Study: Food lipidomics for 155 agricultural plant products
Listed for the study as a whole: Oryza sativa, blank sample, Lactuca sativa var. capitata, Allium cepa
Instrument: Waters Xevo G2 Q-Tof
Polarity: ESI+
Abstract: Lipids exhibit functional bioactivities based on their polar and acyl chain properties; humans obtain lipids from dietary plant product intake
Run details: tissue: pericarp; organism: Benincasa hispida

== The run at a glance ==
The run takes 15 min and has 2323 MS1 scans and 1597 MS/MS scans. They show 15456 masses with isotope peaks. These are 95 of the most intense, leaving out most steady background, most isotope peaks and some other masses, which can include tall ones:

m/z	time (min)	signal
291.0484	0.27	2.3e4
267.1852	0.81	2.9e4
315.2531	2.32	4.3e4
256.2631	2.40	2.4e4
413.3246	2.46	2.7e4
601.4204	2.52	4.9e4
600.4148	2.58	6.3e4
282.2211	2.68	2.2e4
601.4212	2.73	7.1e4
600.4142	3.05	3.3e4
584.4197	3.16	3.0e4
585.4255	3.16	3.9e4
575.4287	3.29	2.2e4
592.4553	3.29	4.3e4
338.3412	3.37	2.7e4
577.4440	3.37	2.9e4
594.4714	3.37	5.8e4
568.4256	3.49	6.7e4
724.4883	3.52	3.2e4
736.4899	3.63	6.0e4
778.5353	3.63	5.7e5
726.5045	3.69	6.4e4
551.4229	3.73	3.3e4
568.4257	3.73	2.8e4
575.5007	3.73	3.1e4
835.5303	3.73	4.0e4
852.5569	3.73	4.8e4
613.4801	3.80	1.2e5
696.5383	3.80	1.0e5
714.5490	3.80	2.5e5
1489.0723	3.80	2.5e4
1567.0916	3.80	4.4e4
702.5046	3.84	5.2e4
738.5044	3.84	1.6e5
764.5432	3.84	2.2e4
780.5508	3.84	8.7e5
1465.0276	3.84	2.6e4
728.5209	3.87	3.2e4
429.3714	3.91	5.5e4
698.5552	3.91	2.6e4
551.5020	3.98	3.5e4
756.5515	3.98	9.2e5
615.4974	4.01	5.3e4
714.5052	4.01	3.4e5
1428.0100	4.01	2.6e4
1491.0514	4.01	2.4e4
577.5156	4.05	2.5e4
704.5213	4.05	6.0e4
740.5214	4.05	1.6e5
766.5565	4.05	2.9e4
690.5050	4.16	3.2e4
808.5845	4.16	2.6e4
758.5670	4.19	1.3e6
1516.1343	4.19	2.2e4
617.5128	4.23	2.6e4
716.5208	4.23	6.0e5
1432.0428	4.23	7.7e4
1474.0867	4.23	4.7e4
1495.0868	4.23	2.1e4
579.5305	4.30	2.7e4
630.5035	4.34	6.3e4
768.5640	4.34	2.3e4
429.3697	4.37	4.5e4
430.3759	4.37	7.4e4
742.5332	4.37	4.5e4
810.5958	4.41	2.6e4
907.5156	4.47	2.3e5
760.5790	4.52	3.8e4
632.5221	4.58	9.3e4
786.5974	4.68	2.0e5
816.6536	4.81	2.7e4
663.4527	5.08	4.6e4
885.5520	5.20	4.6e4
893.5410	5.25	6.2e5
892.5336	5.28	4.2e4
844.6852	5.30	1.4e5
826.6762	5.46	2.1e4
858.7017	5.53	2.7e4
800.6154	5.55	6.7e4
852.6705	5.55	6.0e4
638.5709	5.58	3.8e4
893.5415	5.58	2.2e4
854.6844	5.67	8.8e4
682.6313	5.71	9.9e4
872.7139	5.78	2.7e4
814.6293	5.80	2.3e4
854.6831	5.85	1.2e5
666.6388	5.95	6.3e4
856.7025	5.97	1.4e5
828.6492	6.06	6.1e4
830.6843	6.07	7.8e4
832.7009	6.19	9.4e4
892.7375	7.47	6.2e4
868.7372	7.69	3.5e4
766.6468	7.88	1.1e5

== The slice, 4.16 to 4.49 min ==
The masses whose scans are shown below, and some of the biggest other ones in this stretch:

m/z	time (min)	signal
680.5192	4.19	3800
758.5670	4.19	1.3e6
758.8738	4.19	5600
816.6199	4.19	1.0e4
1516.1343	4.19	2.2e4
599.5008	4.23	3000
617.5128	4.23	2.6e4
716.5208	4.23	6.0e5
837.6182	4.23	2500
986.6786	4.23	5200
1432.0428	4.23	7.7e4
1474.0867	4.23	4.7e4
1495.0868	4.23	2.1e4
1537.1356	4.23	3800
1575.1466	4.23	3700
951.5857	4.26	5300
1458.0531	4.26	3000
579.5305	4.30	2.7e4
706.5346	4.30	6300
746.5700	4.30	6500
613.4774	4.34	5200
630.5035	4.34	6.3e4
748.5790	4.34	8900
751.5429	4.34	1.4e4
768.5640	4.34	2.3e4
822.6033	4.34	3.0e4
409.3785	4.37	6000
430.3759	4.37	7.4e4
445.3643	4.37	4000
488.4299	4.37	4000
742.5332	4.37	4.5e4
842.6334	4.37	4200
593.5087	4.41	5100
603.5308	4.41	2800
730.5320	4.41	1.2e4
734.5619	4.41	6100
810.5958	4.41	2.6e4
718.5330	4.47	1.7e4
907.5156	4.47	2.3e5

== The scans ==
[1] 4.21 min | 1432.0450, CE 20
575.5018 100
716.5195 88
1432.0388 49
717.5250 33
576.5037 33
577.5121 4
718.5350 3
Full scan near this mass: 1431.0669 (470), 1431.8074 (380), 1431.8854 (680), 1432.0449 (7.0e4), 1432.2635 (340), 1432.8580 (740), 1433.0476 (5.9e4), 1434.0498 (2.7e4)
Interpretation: The ion is C78H149N2O16P2+. This ion alone may not settle the call. Some main peaks are unassigned, so the spectrum may be mixed.

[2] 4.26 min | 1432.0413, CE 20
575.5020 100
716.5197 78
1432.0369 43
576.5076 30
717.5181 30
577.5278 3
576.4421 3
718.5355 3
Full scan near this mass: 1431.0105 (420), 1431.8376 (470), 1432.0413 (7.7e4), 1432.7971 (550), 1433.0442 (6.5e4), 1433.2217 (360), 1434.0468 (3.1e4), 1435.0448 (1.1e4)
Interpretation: The ion is C78H149N2O16P2+. This ion alone may not settle the call. Some main peaks are unassigned, so the spectrum may be mixed.

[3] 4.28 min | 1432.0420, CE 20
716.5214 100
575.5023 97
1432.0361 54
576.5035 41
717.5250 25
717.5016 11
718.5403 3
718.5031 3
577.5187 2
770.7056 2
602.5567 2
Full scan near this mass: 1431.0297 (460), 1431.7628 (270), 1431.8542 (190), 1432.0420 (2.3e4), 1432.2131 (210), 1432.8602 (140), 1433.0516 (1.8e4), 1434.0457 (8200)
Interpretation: The ion is C78H149N2O16P2+. This ion alone may not settle the call. Some main peaks are unassigned, so the spectrum may be mixed.

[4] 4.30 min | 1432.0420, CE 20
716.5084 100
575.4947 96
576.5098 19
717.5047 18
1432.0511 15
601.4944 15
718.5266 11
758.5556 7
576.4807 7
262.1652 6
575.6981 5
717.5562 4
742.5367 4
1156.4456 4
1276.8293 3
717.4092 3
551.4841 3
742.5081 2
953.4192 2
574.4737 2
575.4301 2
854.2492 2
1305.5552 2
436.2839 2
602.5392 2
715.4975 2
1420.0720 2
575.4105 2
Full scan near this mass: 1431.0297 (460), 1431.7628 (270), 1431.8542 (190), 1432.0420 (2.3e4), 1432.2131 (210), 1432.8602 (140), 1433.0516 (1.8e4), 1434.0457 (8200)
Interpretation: The ion is C78H149N2O16P2+. This ion alone may not settle the call. Some main peaks are unassigned, so the spectrum may be mixed.

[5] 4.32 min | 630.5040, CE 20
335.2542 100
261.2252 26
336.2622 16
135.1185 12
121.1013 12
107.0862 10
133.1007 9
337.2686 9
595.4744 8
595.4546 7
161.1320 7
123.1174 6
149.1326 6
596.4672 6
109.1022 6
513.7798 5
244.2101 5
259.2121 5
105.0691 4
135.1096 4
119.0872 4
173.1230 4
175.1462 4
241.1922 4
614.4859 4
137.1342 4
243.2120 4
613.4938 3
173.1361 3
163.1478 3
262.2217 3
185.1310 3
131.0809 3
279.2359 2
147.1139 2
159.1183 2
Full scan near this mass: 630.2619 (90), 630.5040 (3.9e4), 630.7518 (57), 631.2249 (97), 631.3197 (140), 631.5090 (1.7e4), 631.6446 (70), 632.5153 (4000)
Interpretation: The ion is C39H68NO5+. Some main peaks are unassigned, so the spectrum may be mixed.

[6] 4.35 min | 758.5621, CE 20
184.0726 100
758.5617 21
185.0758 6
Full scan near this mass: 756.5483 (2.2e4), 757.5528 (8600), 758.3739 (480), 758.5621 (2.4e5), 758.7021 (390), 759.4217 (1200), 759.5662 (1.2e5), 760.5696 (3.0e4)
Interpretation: Likely formula C42H80NO8P ([M+H]+, ion C42H81NO8P+). This scan alone may not settle the call. Estimated probability 0.86.
Fragment ions:
  m/z 758.5617 C42H81NO8P+ precursor
  m/z 184.0726 C5H15NO4P+

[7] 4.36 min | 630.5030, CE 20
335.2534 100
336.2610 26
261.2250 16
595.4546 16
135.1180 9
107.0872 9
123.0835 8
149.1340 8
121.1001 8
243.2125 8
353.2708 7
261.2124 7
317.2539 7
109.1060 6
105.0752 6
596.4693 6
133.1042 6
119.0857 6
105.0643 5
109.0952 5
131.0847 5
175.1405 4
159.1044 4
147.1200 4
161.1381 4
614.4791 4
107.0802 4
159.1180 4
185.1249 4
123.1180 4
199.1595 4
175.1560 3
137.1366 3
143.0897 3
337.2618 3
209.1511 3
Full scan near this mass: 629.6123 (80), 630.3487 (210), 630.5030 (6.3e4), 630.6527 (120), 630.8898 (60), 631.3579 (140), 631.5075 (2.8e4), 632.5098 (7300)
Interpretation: Tentative composition C39H68NO5+. This scan alone may not settle the call. Some main peaks are unassigned, so the spectrum may be mixed.

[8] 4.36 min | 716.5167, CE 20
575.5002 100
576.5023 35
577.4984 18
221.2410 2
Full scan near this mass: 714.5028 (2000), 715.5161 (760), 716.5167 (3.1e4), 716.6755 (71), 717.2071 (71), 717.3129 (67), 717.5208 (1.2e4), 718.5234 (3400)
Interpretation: Likely formula C39H74NO8P ([M+H]+, ion C39H75NO8P+). This scan alone may not settle the call. Estimated probability 0.91.
Fragment ions:
  m/z 575.5002 C37H67O4+

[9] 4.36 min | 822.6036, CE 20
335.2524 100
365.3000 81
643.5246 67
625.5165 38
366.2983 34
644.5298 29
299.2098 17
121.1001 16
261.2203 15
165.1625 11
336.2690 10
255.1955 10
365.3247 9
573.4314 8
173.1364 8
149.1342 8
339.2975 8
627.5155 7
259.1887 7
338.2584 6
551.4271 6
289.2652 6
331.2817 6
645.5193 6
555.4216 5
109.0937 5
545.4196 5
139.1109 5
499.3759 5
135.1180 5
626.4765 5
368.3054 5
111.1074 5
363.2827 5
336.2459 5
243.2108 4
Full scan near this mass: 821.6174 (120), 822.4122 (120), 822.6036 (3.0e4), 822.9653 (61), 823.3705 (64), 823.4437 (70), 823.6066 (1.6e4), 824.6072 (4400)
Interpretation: Low-mass fragments fit 149.1342 C11H17+, 135.1180 C10H15+.

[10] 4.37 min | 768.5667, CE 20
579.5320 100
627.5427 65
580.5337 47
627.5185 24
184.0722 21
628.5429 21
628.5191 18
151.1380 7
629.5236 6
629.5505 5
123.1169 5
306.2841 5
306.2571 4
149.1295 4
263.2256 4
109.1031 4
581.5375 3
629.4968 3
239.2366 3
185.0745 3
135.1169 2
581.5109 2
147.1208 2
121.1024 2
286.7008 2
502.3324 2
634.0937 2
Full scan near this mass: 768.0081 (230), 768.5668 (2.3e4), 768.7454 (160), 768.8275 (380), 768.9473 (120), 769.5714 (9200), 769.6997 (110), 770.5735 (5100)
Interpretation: The ion is C40H83NO10P+. Estimated probability 0.93. Likely class: Glycerophospholipids. This scan alone may not settle the call.
Fragment ions:
  m/z 628.5429 C37H75NO4P+
  m/z 627.5185 C37H71O7+
  m/z 184.0722 C5H15NO4P+
  m/z 123.1169 C9H15+

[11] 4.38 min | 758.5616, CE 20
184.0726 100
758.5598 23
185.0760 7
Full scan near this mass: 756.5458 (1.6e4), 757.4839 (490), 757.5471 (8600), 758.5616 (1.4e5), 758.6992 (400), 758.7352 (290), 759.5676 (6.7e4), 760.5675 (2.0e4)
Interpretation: Likely formula C42H80NO8P ([M+H]+, ion C42H81NO8P+). Estimated probability 0.85. Likely class: Glycerophospholipids. This scan alone may not settle the call.
Fragment ions:
  m/z 184.0726 C5H15NO4P+

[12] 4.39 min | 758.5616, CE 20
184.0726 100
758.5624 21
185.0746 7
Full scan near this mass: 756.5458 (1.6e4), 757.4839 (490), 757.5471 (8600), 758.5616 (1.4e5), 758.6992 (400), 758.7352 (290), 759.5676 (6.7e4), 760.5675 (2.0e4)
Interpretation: Probably PC 34:2, C42H80NO8P, as [M+H]+. Estimated probability 0.70.
Fragment ions:
  m/z 758.5624 C42H81NO8P+ precursor
  m/z 184.0726 C5H15NO4P+

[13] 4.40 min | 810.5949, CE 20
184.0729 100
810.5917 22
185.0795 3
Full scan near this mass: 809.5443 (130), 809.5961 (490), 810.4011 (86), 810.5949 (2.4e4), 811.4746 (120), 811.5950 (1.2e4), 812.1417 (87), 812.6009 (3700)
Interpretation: Likely formula C46H84NO8P ([M+H]+, ion C46H85NO8P+). Estimated probability 0.90. Likely class: Glycerophospholipids. This scan alone may not settle the call.
Fragment ions:
  m/z 810.5917 C46H85NO8P+ precursor
  m/z 184.0729 C5H15NO4P+

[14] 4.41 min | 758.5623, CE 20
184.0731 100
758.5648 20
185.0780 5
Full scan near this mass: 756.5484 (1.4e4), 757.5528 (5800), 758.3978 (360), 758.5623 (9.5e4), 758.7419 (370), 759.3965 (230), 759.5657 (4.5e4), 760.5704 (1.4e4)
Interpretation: Likely formula C42H80NO8P ([M+H]+, ion C42H81NO8P+). This scan alone may not settle the call. Estimated probability 0.83.
Fragment ions:
  m/z 758.5648 C42H81NO8P+ precursor
  m/z 184.0731 C5H15NO4P+

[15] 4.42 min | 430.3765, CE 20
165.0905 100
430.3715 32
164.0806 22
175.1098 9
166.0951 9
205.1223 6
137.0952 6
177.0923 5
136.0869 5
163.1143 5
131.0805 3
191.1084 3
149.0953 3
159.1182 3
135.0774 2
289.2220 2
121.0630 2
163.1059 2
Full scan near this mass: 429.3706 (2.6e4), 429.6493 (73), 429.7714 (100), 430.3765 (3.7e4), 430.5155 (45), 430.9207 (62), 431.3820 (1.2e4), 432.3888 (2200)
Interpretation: Ranked ion formulas (unconfirmed): C27H48N3O+, score 0.11.

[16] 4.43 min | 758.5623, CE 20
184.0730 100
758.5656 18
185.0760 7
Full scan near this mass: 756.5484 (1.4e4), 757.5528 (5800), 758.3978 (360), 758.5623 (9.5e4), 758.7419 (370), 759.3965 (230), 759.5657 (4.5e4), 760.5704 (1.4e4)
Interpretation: Likely formula C42H80NO8P ([M+H]+, ion C42H81NO8P+). Estimated probability 0.85. Likely class: Glycerophospholipids. This scan alone may not settle the call.
Fragment ions:
  m/z 758.5656 C42H81NO8P+ precursor
  m/z 184.0730 C5H15NO4P+

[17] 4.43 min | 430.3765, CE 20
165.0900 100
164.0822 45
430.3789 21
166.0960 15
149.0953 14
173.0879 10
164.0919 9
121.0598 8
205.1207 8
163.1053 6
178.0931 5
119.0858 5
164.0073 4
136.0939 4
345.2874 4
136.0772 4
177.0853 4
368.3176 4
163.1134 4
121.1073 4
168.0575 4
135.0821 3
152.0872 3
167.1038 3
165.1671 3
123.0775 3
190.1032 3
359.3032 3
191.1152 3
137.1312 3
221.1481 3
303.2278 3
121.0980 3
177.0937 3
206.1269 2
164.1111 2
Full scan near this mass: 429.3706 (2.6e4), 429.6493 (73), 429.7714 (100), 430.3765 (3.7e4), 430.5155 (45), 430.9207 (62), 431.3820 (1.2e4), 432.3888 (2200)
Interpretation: Ranked ion formulas (unconfirmed): C27H48N3O+, score 0.09.

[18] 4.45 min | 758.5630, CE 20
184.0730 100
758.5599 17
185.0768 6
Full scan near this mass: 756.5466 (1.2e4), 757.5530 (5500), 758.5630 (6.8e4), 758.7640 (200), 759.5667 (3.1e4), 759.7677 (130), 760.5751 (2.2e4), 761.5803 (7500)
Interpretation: Likely formula C42H80NO8P ([M+H]+, ion C42H81NO8P+). Estimated probability 0.88. Likely class: Glycerophospholipids. This scan alone may not settle the call.
Fragment ions:
  m/z 184.0730 C5H15NO4P+

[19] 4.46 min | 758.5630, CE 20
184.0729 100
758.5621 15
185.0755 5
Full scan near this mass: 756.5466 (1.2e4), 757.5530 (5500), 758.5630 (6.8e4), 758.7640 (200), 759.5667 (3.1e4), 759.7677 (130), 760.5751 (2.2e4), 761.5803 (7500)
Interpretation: Probably PC 34:2, C42H80NO8P, as [M+H]+. Estimated probability 0.70.
Fragment ions:
  m/z 758.5621 C42H81NO8P+ precursor
  m/z 184.0729 C5H15NO4P+

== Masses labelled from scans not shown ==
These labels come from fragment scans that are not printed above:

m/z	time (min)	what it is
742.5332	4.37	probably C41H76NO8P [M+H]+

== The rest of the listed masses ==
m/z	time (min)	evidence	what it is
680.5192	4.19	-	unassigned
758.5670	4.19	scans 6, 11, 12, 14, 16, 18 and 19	likely PC 34:2, C42H80NO8P [M+H]+
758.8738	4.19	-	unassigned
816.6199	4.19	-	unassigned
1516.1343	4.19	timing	probably [2M+H]+ of the molecule that gives 758.5670 (likely PC 34:2)
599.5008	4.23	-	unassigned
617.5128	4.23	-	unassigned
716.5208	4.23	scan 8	probably C39H74NO8P [M+H]+
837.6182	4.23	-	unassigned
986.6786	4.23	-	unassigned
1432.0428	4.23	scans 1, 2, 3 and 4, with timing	probably [2M+H]+ of the molecule that gives 716.5208 (C39H74NO8P)
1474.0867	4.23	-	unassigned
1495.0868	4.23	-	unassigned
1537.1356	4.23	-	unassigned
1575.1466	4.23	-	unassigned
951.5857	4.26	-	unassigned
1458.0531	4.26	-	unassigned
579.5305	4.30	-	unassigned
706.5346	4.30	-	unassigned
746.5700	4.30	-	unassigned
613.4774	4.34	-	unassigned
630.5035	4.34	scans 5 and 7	probably C39H68NO5+ (the spectrum may be mixed)
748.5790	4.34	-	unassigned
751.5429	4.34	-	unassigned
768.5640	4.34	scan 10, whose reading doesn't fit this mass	unassigned
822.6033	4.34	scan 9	unassigned
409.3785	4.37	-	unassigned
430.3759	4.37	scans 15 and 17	unassigned
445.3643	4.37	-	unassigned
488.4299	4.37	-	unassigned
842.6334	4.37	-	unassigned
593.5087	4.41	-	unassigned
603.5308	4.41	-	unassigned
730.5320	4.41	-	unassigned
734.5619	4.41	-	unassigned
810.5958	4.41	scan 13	probably C46H84NO8P [M+H]+
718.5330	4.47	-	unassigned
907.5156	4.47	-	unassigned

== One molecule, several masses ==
- At 4.19 min, 2 masses probably come from one molecule, likely PC 34:2 (C42H80NO8P): 758.5670 [M+H]+ and 1516.1343 [2M+H]+.
- At 4.23 min, 2 masses probably come from one molecule, C39H74NO8P: 716.5208 [M+H]+ and 1432.0428 [2M+H]+.